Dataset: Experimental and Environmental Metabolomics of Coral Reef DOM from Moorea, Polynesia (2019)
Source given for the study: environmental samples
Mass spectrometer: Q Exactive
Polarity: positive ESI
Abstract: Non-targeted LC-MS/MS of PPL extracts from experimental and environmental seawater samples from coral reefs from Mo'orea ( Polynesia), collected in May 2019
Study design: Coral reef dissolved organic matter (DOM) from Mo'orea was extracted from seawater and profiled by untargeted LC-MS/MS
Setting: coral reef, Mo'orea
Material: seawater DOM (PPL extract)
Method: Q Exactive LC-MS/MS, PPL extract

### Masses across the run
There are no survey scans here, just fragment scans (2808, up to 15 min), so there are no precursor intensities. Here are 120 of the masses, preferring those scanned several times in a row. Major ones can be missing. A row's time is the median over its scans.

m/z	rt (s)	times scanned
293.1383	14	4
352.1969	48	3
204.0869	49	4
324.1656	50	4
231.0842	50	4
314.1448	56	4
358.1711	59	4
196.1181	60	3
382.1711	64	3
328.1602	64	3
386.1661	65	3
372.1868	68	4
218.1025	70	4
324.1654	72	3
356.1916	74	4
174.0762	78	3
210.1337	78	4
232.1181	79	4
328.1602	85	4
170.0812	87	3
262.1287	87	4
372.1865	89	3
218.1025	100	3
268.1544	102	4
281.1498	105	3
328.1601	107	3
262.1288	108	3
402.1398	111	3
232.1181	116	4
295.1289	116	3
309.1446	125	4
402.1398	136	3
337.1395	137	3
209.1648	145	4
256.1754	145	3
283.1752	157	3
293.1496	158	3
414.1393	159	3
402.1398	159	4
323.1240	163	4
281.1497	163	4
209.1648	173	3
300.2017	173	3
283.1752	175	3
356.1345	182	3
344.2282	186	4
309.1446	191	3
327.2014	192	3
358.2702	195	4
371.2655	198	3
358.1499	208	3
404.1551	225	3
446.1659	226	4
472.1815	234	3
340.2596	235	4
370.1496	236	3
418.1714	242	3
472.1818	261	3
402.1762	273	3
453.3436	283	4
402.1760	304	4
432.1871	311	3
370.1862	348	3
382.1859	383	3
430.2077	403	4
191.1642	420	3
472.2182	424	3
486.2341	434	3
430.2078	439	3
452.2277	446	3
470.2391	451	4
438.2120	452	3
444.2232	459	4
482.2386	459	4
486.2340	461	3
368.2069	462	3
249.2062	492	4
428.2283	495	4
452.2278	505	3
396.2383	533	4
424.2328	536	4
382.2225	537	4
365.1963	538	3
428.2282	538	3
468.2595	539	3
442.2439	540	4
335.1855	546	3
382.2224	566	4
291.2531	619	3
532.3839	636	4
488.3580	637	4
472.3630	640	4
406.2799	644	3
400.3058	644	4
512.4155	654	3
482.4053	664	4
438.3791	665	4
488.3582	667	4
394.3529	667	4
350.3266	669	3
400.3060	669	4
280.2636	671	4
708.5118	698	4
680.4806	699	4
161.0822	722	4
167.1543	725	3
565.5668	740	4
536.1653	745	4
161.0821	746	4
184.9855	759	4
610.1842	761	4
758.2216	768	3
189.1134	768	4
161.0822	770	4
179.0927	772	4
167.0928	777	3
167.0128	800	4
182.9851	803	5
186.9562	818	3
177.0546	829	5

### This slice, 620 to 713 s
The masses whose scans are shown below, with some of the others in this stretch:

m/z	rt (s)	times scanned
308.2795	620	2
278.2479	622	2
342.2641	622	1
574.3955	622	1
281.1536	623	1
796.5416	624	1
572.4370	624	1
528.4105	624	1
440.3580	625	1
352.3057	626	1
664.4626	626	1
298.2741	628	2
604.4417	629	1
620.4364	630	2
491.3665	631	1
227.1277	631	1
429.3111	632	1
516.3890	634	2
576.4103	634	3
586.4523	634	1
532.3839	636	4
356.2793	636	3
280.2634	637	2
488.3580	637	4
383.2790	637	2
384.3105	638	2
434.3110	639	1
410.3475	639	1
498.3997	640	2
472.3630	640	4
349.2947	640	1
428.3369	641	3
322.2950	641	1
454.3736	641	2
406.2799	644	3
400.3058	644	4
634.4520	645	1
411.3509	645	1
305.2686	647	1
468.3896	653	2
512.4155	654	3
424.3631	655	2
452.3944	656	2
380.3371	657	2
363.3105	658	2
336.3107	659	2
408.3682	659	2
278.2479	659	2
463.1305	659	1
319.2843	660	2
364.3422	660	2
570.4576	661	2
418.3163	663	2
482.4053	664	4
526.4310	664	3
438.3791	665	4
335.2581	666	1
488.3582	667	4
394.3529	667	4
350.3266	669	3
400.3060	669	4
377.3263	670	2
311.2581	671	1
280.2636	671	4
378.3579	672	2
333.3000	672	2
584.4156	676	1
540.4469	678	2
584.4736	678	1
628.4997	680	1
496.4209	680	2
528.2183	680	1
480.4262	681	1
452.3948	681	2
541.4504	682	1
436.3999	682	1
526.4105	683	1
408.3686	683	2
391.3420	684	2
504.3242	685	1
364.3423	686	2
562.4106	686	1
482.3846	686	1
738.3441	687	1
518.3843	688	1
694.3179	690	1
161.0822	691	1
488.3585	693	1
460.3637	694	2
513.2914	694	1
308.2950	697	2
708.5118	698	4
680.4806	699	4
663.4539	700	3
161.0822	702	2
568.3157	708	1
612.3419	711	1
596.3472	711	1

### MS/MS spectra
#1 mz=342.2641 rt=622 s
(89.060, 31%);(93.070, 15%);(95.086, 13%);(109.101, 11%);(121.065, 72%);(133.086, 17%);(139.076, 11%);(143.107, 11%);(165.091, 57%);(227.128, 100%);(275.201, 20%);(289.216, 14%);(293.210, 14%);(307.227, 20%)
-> Peaks explained: 227.128 C12H19O4+, 121.065 C8H9O+. Composition C19H36NO4+; not identified further. Confidence 1.00.

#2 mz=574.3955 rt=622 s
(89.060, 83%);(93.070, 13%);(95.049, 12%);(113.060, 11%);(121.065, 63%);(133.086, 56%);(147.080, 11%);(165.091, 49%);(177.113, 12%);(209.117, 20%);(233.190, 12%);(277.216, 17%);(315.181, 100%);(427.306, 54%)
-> Peaks explained: 315.181 C16H27O6+, 89.060 C4H9O2+. Ion C30H56NO9+, likely [M+NH4]+ of C30H52O9; structure open. Confidence 0.99.

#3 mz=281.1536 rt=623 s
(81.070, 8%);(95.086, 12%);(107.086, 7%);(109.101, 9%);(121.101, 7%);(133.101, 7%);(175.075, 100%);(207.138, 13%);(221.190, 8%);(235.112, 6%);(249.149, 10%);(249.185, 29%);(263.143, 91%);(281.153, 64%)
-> Fragments: 263.143 C19H19O+, 175.075 C11H11O2+, 95.086 C7H11+. Ion C19H21O2+, likely [M+H]+ of C19H20O2; structure open. Confidence 0.85.

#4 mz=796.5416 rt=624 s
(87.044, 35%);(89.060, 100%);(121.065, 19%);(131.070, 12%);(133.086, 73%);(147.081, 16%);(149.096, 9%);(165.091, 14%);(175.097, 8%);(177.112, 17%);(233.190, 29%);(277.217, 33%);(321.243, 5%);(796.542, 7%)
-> Ion C40H78NO14+, likely [M+NH4]+ of C40H74O14; structure open. Confidence 0.96. Likely class: Benzene and substituted derivatives.
Structure candidates for C40H74O14 [M+NH4]+, most likely first:
Triton X-100.13, CC(C)(C)CC(C)(C)c1ccc(OCCOCCOCCOCCOCCOCCOCCOCCOCCOCCOCCOCCOCCO)cc1: 48%
CCCCCCCCc1ccc(OCCOCCOCCOCCOCCOCCOCCOCCOCCOCCOCCOCCOCCO)cc1: 15%
other: 37%

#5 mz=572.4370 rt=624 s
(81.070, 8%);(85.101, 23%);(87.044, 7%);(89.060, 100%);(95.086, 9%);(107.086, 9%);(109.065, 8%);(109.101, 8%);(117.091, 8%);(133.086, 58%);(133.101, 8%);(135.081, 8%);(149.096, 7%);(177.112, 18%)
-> Peaks explained: 177.112 C8H17O4+, 133.086 C6H13O3+, 107.086 C8H11+, 95.086 C7H11+, 89.060 C4H9O2+, 85.101 C6H13+. Ion C28H62NO10+, likely [M+NH4]+ of C28H58O10; structure open. Confidence 0.92. Likely class: Organooxygen compounds.
Structure candidates for C28H58O10 [M+NH4]+, most likely first:
CCCCCCCCCCOCCOCCOCCOCCOCCOCCOCCOCCOCCO: 46%
CC(C)CCCCCCCOCCOCCOCCOCCOCCOCCOCCOCCOCCO: 5%
other: 49%

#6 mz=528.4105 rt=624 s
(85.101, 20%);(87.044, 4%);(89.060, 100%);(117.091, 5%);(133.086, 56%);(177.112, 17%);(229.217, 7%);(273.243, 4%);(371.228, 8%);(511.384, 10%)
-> Peaks explained: 133.086 C6H13O3+, 89.060 C4H9O2+. Ion C26H58NO9+, likely [M+NH4]+ of C26H54O9; structure open. Confidence 1.00. Likely class: Organooxygen compounds.
Structure candidates for C26H54O9 [M+NH4]+, most likely first:
CCCCCCCCCCOCCOCCOCCOCCOCCOCCOCCOCCO: 46%
CC(C)CCCCCCCOCCOCCOCCOCCOCCOCCOCCOCCO: 5%
other: 49%

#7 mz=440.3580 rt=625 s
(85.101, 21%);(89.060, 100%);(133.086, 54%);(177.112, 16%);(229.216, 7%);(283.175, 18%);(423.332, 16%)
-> Peaks explained: 423.332 C22H47O7+, 283.175 C12H27O7+, 177.112 C8H17O4+, 133.086 C6H13O3+, 89.060 C4H9O2+, 85.101 C6H13+. Ion C22H50NO7+, likely [M+NH4]+ of C22H46O7; structure open. Confidence 1.00.
Structure candidates for C22H46O7 [M+NH4]+, most likely first:
CCCCCCCCCCOCCOCCOCCOCCOCCOCCO: 45%
CC(C)CCCCCCCOCCOCCOCCOCCOCCOCCO: 6%
other: 49%

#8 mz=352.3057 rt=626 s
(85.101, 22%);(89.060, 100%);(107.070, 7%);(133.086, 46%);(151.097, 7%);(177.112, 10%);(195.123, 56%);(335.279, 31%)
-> Assigned product ions: 335.279 C18H39O5+, 195.123 C8H19O5+, 151.097 C6H15O4+, 107.070 C4H11O3+, 85.101 C6H13+. Ion C18H42NO5+, likely [M+NH4]+ of C18H38O5; structure open. Confidence 0.99. Likely class: Organooxygen compounds.
Structure candidates for C18H38O5 [M+NH4]+, most likely first:
2-[2-[2-(2-decoxyethoxy)ethoxy]ethoxy]ethanol, CCCCCCCCCCOCCOCCOCCOCCO: 37%
2-[2-[2-[2-(8-methylnonoxy)ethoxy]ethoxy]ethoxy]ethanol, CC(C)CCCCCCCOCCOCCOCCOCCO: 5%
other: 58%

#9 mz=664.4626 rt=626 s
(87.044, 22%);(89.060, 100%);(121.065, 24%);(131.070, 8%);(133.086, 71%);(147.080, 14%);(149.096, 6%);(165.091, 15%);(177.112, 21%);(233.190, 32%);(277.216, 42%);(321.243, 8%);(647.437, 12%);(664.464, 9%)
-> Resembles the [M+NH4]+ spectrum of Nonoxynol-9 (CCCCCCCCCc1ccc(OCCOCCOCCOCCOCCOCCOCCOCCOCCO)cc1, m/z 634.4525); the precursor differs by +CH2O. So [M+NH4]+ of C34H62O11. The formula is firmer than the structure.

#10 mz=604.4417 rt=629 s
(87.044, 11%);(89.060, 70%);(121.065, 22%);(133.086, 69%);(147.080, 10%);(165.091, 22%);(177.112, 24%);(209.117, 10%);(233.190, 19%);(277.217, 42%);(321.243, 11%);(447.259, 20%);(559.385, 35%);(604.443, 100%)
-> Peaks explained: 559.385 C30H55O9+, 277.217 C18H29O2+. Ion C32H62NO9+, likely [M+NH4]+ of C32H58O9; structure open. Confidence 0.95. Likely class: Benzene and substituted derivatives.
Structure candidates for C32H58O9 [M+NH4]+, most likely first:
CCOCCOCCOCCOCCOCCOCCOCCOCCOc1ccc(C(C)(C)CC(C)(C)C)cc1 (in silico): 18%
other: 82%

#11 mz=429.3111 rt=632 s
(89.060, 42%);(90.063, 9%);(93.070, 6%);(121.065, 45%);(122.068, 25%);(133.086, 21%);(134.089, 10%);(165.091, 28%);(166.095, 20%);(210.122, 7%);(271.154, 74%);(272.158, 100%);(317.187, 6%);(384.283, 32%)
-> Small ions: 165.091 C10H13O2+, 133.086 C6H13O3+, 121.065 C8H9O+, 93.070 C7H9+, 89.060 C4H9O2+. Formula: undetermined. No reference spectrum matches.

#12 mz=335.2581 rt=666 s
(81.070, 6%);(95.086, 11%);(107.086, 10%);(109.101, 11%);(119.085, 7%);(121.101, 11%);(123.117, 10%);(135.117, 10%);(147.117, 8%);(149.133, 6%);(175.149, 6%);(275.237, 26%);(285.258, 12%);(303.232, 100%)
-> Fragments: 303.232 C20H31O2+, 275.237 C19H31O+, 95.086 C7H11+. Ion C21H35O3+, likely [M+H]+ of C21H34O3; structure open. Confidence 0.89.

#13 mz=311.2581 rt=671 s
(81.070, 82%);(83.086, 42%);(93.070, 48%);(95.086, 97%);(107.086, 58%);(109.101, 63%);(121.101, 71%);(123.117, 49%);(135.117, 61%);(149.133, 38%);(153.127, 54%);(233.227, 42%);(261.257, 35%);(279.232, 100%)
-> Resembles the [M+H]+ spectrum of FA 16:1 methyl ester (m/z 269.2475); the precursor differs by +C2H2O. Formula C19H34O3, [M+H]+. Treat the relationship as a lead only.

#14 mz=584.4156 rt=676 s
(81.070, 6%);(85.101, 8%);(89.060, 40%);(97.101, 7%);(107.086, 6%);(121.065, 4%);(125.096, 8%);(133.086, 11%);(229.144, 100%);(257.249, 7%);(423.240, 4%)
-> Peaks explained: 229.144 C12H21O4+, 125.096 C8H13O+, 97.101 C7H13+, 85.101 C6H13+. Best ion formula, uncertain: C32H58NO8+. Confidence 0.54.

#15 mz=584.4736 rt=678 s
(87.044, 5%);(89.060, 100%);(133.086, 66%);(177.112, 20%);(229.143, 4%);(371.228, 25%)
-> Peaks explained: 371.228 C16H35O9+, 177.112 C8H17O4+, 133.086 C6H13O3+, 89.060 C4H9O2+. Tentatively CCCCCCCCCCCCCCOCCOCCOCCOCCOCCOCCOCCOCCO or a related isomer (C30H62O9, [M+NH4]+). Confidence 0.60. Likely class: Organooxygen compounds.

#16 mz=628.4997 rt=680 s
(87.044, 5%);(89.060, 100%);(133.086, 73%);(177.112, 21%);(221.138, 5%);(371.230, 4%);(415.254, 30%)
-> Assigned product ions: 415.254 C18H39O10+, 221.138 C10H21O5+, 177.112 C8H17O4+, 133.086 C6H13O3+, 89.060 C4H9O2+, 87.044 C4H7O2+. Tentatively CCCCCCCCCCCCCCOCCOCCOCCOCCOCCOCCOCCOCCOCCO or a related isomer (C32H66O10, [M+NH4]+). Confidence 0.65. Likely class: Organooxygen compounds.

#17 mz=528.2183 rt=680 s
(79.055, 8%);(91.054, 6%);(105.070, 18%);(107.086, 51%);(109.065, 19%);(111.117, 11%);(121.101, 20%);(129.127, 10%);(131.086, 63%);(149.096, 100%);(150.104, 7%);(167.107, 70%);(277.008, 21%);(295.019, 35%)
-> Small ions: 167.107 C10H15O2+, 149.096 C10H13O+, 131.086 C10H11+, 121.101 C9H13+, 107.086 C8H11+. Formula: undetermined. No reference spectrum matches.

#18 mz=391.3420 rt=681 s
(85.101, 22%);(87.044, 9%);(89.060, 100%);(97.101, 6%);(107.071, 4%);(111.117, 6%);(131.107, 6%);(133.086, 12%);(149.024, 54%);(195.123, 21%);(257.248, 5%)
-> Assigned ions: 195.123 C8H19O5+, 87.044 C4H7O2+, 85.101 C6H13+. Tentatively 2-[2-[2-(2-tetradecoxyethoxy)ethoxy]ethoxy]ethanol, CCCCCCCCCCCCCCOCCOCCOCCOCCO or a related isomer (C22H46O5, [M+H]+). Confidence 0.68. Likely class: Organooxygen compounds.

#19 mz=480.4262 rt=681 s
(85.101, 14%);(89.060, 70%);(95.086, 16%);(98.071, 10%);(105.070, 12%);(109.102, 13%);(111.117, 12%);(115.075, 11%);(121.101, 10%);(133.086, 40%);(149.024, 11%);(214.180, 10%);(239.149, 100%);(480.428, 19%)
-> Assigned product ions: 239.149 C10H23O6+, 111.117 C8H15+, 109.102 C8H13+, 105.070 C8H9+, 95.086 C7H11+, 85.101 C6H13+. Ion C26H58NO6+, likely [M+NH4]+ of C26H54O6; structure open. Confidence 0.71.
Structure candidates for C26H54O6 [M+NH4]+, most likely first:
2-[2-[2-[2-(2-hexadecoxyethoxy)ethoxy]ethoxy]ethoxy]ethanol, CCCCCCCCCCCCCCCCOCCOCCOCCOCCOCCO: 38%
other: 62%

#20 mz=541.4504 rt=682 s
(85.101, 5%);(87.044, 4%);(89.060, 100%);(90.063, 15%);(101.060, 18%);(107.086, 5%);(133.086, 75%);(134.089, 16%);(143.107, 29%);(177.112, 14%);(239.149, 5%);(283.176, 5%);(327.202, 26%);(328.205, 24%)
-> Tentatively CCCCCCCCCCCCCCOCCOCCOCCOCCOCCOCCOCCO or a related isomer (C28H58O8, [M+NH4]+). What was isolated is the M+1 isotope of that ion. Confidence 0.51.

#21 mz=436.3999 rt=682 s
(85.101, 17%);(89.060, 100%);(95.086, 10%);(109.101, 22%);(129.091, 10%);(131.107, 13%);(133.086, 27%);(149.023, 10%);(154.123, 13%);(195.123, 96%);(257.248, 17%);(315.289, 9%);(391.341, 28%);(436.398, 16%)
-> Fragment formulas: 195.123 C8H19O5+, 131.107 C7H15O2+, 109.101 C8H13+, 85.101 C6H13+. Best ion formula, uncertain: C24H54NO5+. Confidence 0.66.
Structure candidates for C24H50O5 [M+NH4]+, most likely first:
2-[2-[2-(2-hexadecoxyethoxy)ethoxy]ethoxy]ethanol, CCCCCCCCCCCCCCCCOCCOCCOCCOCCO: 45%
other: 55%

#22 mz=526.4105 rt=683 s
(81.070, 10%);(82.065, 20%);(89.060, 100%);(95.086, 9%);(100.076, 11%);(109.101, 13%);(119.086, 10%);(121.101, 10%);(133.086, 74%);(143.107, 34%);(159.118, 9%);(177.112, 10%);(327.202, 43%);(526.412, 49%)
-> Peaks explained: 143.107 C8H15O2+, 119.086 C9H11+, 109.101 C8H13+, 81.070 C6H9+. Best ion formula, uncertain: C30H56NO6+. Confidence 0.84.

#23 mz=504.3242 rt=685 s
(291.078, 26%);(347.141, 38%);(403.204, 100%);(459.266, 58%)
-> Neutral losses: C2H7N to 459.266. Ranked ion formulas (unconfirmed): C29H47NO4P+, score 0.27. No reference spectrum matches.

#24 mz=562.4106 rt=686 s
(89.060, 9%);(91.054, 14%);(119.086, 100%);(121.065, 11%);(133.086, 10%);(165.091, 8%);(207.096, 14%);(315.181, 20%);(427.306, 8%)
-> Ranked ion formulas (unconfirmed): C33H56NO6+, score 0.87. Assuming C33H56NO6+: assigned product ions: 315.181 C16H27O6+, 121.065 C8H9O+, 119.086 C9H11+, 91.054 C7H7+. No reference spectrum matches.

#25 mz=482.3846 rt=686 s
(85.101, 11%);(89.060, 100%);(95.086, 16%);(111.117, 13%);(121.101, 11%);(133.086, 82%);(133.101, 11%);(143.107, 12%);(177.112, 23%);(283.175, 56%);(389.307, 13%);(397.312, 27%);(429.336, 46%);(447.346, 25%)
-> Ion C28H52NO5+, likely [M+NH4]+ of C28H48O5; structure open. This scan alone may not settle the call. Confidence 0.73.

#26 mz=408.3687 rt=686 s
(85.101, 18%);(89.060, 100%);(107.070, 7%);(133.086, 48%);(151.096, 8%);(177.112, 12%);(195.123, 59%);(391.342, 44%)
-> Appears at about the same time as scan 18, and together they fit one molecule, C22H46O5, as [M+H]+ there and [M+NH4]+ here. Neutral losses: NH3 to 391.342. Fragment formulas: 391.342 C22H47O5+, 195.123 C8H19O5+, 85.101 C6H13+. Tentatively 2-[2-[2-(2-tetradecoxyethoxy)ethoxy]ethoxy]ethanol, CCCCCCCCCCCCCCOCCOCCOCCOCCO or a related isomer (C22H46O5, [M+NH4]+). Confidence 0.69.

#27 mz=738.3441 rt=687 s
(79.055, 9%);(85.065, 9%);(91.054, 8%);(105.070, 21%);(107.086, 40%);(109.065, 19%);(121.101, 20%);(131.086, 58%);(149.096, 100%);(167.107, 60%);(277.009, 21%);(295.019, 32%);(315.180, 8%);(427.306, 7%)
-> Small ions: 167.107 C10H15O2+, 149.096 C10H13O+, 131.086 C10H11+, 107.086 C8H11+, 105.070 C8H9+. Ranked ion formulas (unconfirmed): C31H58NNaO15P+, score 0.08. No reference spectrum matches.

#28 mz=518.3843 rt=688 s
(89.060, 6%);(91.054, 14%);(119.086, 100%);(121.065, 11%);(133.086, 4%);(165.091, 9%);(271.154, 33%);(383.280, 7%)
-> Best ion formula, uncertain: C31H52NO5+. Confidence 0.66.

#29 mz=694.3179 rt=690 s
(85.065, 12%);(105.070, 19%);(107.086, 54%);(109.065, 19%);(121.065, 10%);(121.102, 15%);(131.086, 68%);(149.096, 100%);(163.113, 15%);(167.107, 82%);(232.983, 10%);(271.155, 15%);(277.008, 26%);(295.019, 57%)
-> Small ions: 167.107 C10H15O2+, 149.096 C10H13O+, 131.086 C10H11+, 109.065 C7H9O+, 107.086 C8H11+. Formula: undetermined. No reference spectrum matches.

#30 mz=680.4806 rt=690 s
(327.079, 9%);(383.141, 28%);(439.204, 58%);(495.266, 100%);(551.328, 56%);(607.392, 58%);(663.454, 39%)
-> Neutral losses: NH3 to 663.454. Assigned product ions: 607.392 C38H56O4P+, 551.328 C34H48O4P+, 495.266 C30H40O4P+, 439.204 C26H32O4P+. [M+NH4]+ of C42H63O4P, probably Tris(2,4-di-tert-butylphenyl)phosphate, CC(C)(C)c1ccc(OP(=O)(Oc2ccc(C(C)(C)C)cc2C(C)(C)C)Oc2ccc(C(C)(C)C)cc2C(C)(C)C)c(C(C)(C)C)c1. Confidence 0.84. Likely class: Organic phosphoric acids and derivatives.
Structure candidates for C42H63O4P [M+NH4]+, most likely first:
Tris(2,4-di-tert-butylphenyl)phosphate, CC(C)(C)c1ccc(OP(=O)(Oc2ccc(C(C)(C)C)cc2C(C)(C)C)Oc2ccc(C(C)(C)C)cc2C(C)(C)C)c(C(C)(C)C)c1: 84%
other: 16%

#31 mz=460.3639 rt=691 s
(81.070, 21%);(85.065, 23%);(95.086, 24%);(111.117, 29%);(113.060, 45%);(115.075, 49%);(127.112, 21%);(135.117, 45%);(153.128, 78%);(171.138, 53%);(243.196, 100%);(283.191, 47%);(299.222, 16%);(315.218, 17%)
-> Peaks explained: 243.196 C14H27O3+, 171.138 C10H19O2+, 153.128 C10H17O+, 115.075 C6H11O2+. Best ion formula, uncertain: C25H50NO6+. Confidence 0.52.

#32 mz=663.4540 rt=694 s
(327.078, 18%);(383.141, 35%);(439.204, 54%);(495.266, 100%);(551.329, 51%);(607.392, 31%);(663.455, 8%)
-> Elutes with scan 30, and the two masses fit one molecule, C42H63O4P, as [M+NH4]+ there and [M+H]+ here. Neutral losses: C4H8 (butene) to 607.392. Neutral formula C42H63O4P ([M+H]+); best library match Tris(2,4-di-tert-butylphenyl)phosphate, SMILES CC(C)(C)c1ccc(OP(=O)(Oc2ccc(C(C)(C)C)cc2C(C)(C)C)Oc2ccc(C(C)(C)C)cc2C(C)(C)C)c(C(C)(C)C)c1.

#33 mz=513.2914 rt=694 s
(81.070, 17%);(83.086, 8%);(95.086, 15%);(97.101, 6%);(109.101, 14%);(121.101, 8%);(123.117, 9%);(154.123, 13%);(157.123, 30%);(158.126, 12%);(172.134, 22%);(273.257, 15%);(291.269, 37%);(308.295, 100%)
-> Small ions: 172.134 C9H18NO2+, 157.123 C9H17O2+, 109.101 C8H13+, 95.086 C7H11+, 81.070 C6H9+. Formula: undetermined. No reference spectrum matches.

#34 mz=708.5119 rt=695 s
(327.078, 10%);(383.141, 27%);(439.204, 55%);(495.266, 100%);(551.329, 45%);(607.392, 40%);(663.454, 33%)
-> Reads as siloxane background ion. This scan alone may not settle the call. Confidence 0.93.

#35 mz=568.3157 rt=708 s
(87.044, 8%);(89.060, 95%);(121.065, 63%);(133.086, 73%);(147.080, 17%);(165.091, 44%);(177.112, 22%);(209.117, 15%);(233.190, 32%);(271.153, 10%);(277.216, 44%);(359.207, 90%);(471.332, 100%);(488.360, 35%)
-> Assigned product ions: 471.332 C26H47O7+, 89.060 C4H9O2+. Composition C26H50NO10S+; not identified further. Confidence 0.98. Likely class: Benzene and substituted derivatives.

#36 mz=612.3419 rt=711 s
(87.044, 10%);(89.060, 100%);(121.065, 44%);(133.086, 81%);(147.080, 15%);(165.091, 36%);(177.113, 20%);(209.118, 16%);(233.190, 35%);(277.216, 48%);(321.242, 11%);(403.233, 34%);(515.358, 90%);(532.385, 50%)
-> Assigned ions: 532.385 C28H54NO8+, 515.358 C28H51O8+, 277.216 C18H29O2+, 133.086 C6H13O3+, 121.065 C8H9O+, 89.060 C4H9O2+. Composition C28H54NO11S+; not identified further. Confidence 0.97. Likely class: Benzene and substituted derivatives.

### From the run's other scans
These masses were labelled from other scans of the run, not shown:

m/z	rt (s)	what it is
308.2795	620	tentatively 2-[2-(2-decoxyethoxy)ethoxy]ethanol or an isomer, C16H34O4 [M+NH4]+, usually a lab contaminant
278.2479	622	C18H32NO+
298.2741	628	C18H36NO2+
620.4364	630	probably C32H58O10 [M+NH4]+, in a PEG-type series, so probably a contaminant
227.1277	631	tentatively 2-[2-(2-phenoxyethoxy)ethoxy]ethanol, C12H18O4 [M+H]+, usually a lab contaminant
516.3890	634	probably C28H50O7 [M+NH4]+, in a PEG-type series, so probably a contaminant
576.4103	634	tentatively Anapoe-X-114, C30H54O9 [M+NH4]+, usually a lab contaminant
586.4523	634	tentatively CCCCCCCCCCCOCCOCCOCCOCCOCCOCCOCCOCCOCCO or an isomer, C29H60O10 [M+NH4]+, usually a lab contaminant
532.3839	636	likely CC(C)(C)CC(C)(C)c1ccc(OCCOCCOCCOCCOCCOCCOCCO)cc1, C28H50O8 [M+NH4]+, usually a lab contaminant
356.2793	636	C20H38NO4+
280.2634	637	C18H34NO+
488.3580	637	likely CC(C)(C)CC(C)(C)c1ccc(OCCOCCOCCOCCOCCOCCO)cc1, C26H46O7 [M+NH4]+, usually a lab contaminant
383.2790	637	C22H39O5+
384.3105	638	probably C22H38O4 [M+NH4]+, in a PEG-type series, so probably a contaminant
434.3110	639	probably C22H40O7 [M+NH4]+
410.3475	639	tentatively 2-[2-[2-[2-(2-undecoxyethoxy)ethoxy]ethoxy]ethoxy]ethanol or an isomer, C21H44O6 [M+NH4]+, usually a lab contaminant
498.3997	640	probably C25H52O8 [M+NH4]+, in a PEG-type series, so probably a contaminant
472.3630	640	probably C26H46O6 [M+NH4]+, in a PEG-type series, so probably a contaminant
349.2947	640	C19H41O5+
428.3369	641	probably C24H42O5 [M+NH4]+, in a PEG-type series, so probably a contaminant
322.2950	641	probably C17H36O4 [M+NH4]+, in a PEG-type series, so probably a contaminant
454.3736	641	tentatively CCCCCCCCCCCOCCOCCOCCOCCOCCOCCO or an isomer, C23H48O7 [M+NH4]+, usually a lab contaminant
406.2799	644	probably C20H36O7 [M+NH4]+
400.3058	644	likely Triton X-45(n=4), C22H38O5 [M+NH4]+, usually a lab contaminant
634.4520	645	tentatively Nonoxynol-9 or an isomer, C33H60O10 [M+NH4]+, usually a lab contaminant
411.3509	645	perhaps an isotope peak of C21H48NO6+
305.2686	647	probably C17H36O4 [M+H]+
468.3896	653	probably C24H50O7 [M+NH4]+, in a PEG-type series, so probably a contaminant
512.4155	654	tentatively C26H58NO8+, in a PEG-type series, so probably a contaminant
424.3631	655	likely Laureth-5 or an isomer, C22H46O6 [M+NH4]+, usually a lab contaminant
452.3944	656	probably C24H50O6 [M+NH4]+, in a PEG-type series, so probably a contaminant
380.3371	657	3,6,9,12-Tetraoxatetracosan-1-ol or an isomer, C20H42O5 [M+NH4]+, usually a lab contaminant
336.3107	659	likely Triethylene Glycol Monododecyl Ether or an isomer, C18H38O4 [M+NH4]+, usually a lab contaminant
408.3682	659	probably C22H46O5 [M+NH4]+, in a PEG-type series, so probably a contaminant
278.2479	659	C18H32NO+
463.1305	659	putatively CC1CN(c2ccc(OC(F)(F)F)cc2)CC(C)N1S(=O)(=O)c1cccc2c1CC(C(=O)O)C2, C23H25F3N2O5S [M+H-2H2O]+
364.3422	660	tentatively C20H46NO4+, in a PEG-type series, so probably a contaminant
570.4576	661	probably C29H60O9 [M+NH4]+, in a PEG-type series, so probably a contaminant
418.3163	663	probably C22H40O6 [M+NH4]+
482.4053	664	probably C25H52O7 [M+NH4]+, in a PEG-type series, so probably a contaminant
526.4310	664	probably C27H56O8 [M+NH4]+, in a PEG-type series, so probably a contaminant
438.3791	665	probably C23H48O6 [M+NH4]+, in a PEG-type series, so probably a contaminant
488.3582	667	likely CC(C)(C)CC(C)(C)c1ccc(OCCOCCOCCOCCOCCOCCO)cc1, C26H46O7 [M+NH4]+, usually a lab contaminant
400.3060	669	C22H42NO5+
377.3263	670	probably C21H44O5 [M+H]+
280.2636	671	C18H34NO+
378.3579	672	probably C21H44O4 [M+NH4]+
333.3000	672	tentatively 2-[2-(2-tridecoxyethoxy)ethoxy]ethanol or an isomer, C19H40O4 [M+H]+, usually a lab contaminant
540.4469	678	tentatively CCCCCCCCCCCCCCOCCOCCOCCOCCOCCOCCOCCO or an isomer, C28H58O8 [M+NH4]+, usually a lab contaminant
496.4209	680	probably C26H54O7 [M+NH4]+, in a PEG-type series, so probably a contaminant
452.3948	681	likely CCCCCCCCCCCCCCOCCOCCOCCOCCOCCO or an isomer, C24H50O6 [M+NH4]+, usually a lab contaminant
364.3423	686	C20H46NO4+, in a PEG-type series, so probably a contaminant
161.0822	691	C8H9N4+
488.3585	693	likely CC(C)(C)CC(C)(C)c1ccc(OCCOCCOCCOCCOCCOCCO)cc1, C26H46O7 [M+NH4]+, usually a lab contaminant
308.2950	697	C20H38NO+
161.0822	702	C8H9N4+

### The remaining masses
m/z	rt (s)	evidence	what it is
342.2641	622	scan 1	C19H36NO4+, in a PEG-type series, so probably a contaminant
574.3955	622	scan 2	probably C30H52O9 [M+NH4]+
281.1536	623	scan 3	probably C19H20O2 [M+H]+
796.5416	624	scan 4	probably C40H74O14 [M+NH4]+, in a PEG-type series, so probably a contaminant
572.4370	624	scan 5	probably C28H58O10 [M+NH4]+, in a PEG-type series, so probably a contaminant
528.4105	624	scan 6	probably C26H54O9 [M+NH4]+, in a PEG-type series, so probably a contaminant
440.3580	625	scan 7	probably C22H46O7 [M+NH4]+, in a PEG-type series, so probably a contaminant
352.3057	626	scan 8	probably C18H38O5 [M+NH4]+, in a PEG-type series, so probably a contaminant
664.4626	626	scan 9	probably C34H62O11 [M+NH4]+, in a PEG-type series, so probably a contaminant
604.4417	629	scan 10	probably C32H58O9 [M+NH4]+, in a PEG-type series, so probably a contaminant
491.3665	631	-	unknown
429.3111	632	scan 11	unknown
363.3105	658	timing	probably [M+H]+ of the molecule that gives 380.3371 (3,6,9,12-Tetraoxatetracosan-1-ol or an isomer), usually a lab contaminant
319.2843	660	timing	probably [M+H]+ of the molecule that gives 336.3107 (likely Triethylene Glycol Monododecyl Ether or an isomer), usually a lab contaminant
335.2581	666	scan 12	probably C21H34O3 [M+H]+
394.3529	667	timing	probably [M+NH4]+ of the molecule that gives 377.3263 (C21H44O5)
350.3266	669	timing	probably [M+NH4]+ of the molecule that gives 333.3000 (tentatively 2-[2-(2-tridecoxyethoxy)ethoxy]ethanol or an isomer), usually a lab contaminant
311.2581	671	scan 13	probably C19H34O3 [M+H]+
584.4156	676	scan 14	tentatively C32H58NO8+
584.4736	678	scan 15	tentatively CCCCCCCCCCCCCCOCCOCCOCCOCCOCCOCCOCCOCCO or an isomer, C30H62O9 [M+NH4]+, usually a lab contaminant
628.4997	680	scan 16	tentatively CCCCCCCCCCCCCCOCCOCCOCCOCCOCCOCCOCCOCCOCCO or an isomer, C32H66O10 [M+NH4]+, usually a lab contaminant
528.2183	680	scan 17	unknown
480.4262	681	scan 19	probably C26H54O6 [M+NH4]+
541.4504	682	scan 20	perhaps an isotope peak of C28H62NO8+
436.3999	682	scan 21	tentatively C24H54NO5+
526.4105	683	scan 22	tentatively C30H56NO6+
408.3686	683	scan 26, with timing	probably [M+NH4]+ of the molecule that gives 391.3420 (C22H46O5), usually a lab contaminant
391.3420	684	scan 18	tentatively 2-[2-[2-(2-tetradecoxyethoxy)ethoxy]ethoxy]ethanol or an isomer, C22H46O5 [M+H]+, usually a lab contaminant
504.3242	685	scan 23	unknown
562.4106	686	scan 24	unknown
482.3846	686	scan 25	probably C28H48O5 [M+NH4]+
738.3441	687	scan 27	unknown
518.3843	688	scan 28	tentatively C31H52NO5+
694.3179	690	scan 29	unknown
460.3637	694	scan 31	tentatively C25H50NO6+
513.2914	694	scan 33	unknown
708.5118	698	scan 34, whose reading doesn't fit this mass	unknown
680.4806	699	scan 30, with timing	probably [M+NH4]+ of the molecule that gives 663.4539 (putatively Tris(2,4-di-tert-butylphenyl)phosphate), usually a lab contaminant
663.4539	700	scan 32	putatively Tris(2,4-di-tert-butylphenyl)phosphate, C42H63O4P [M+H]+, usually a lab contaminant
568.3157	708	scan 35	C26H50NO10S+
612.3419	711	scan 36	C28H54NO11S+
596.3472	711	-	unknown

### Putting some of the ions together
- At 657 s, 2 masses probably come from one molecule, 3,6,9,12-Tetraoxatetracosan-1-ol or an isomer (C20H42O5), usually a lab contaminant: 380.3371 [M+NH4]+ and 363.3105 [M+H]+.
- At 659 s, 2 masses probably come from one molecule, likely Triethylene Glycol Monododecyl Ether or an isomer (C18H38O4), usually a lab contaminant: 336.3107 [M+NH4]+ and 319.2843 [M+H]+.
- At 670 s, 2 masses probably come from one molecule, C21H44O5: 377.3263 [M+H]+ and 394.3529 [M+NH4]+.
- At 672 s, 2 masses probably come from one molecule, tentatively 2-[2-(2-tridecoxyethoxy)ethoxy]ethanol or an isomer (C19H40O4), usually a lab contaminant: 333.3000 [M+H]+ and 350.3266 [M+NH4]+.
- At 684 s, 2 masses probably come from one molecule, tentatively 2-[2-[2-(2-tetradecoxyethoxy)ethoxy]ethoxy]ethanol or an isomer (C22H46O5), usually a lab contaminant: 391.3420 [M+H]+ and 408.3686 [M+NH4]+.
- At 700 s, 2 masses probably come from one molecule, putatively Tris(2,4-di-tert-butylphenyl)phosphate (C42H63O4P), usually a lab contaminant: 663.4539 [M+H]+ and 680.4806 [M+NH4]+.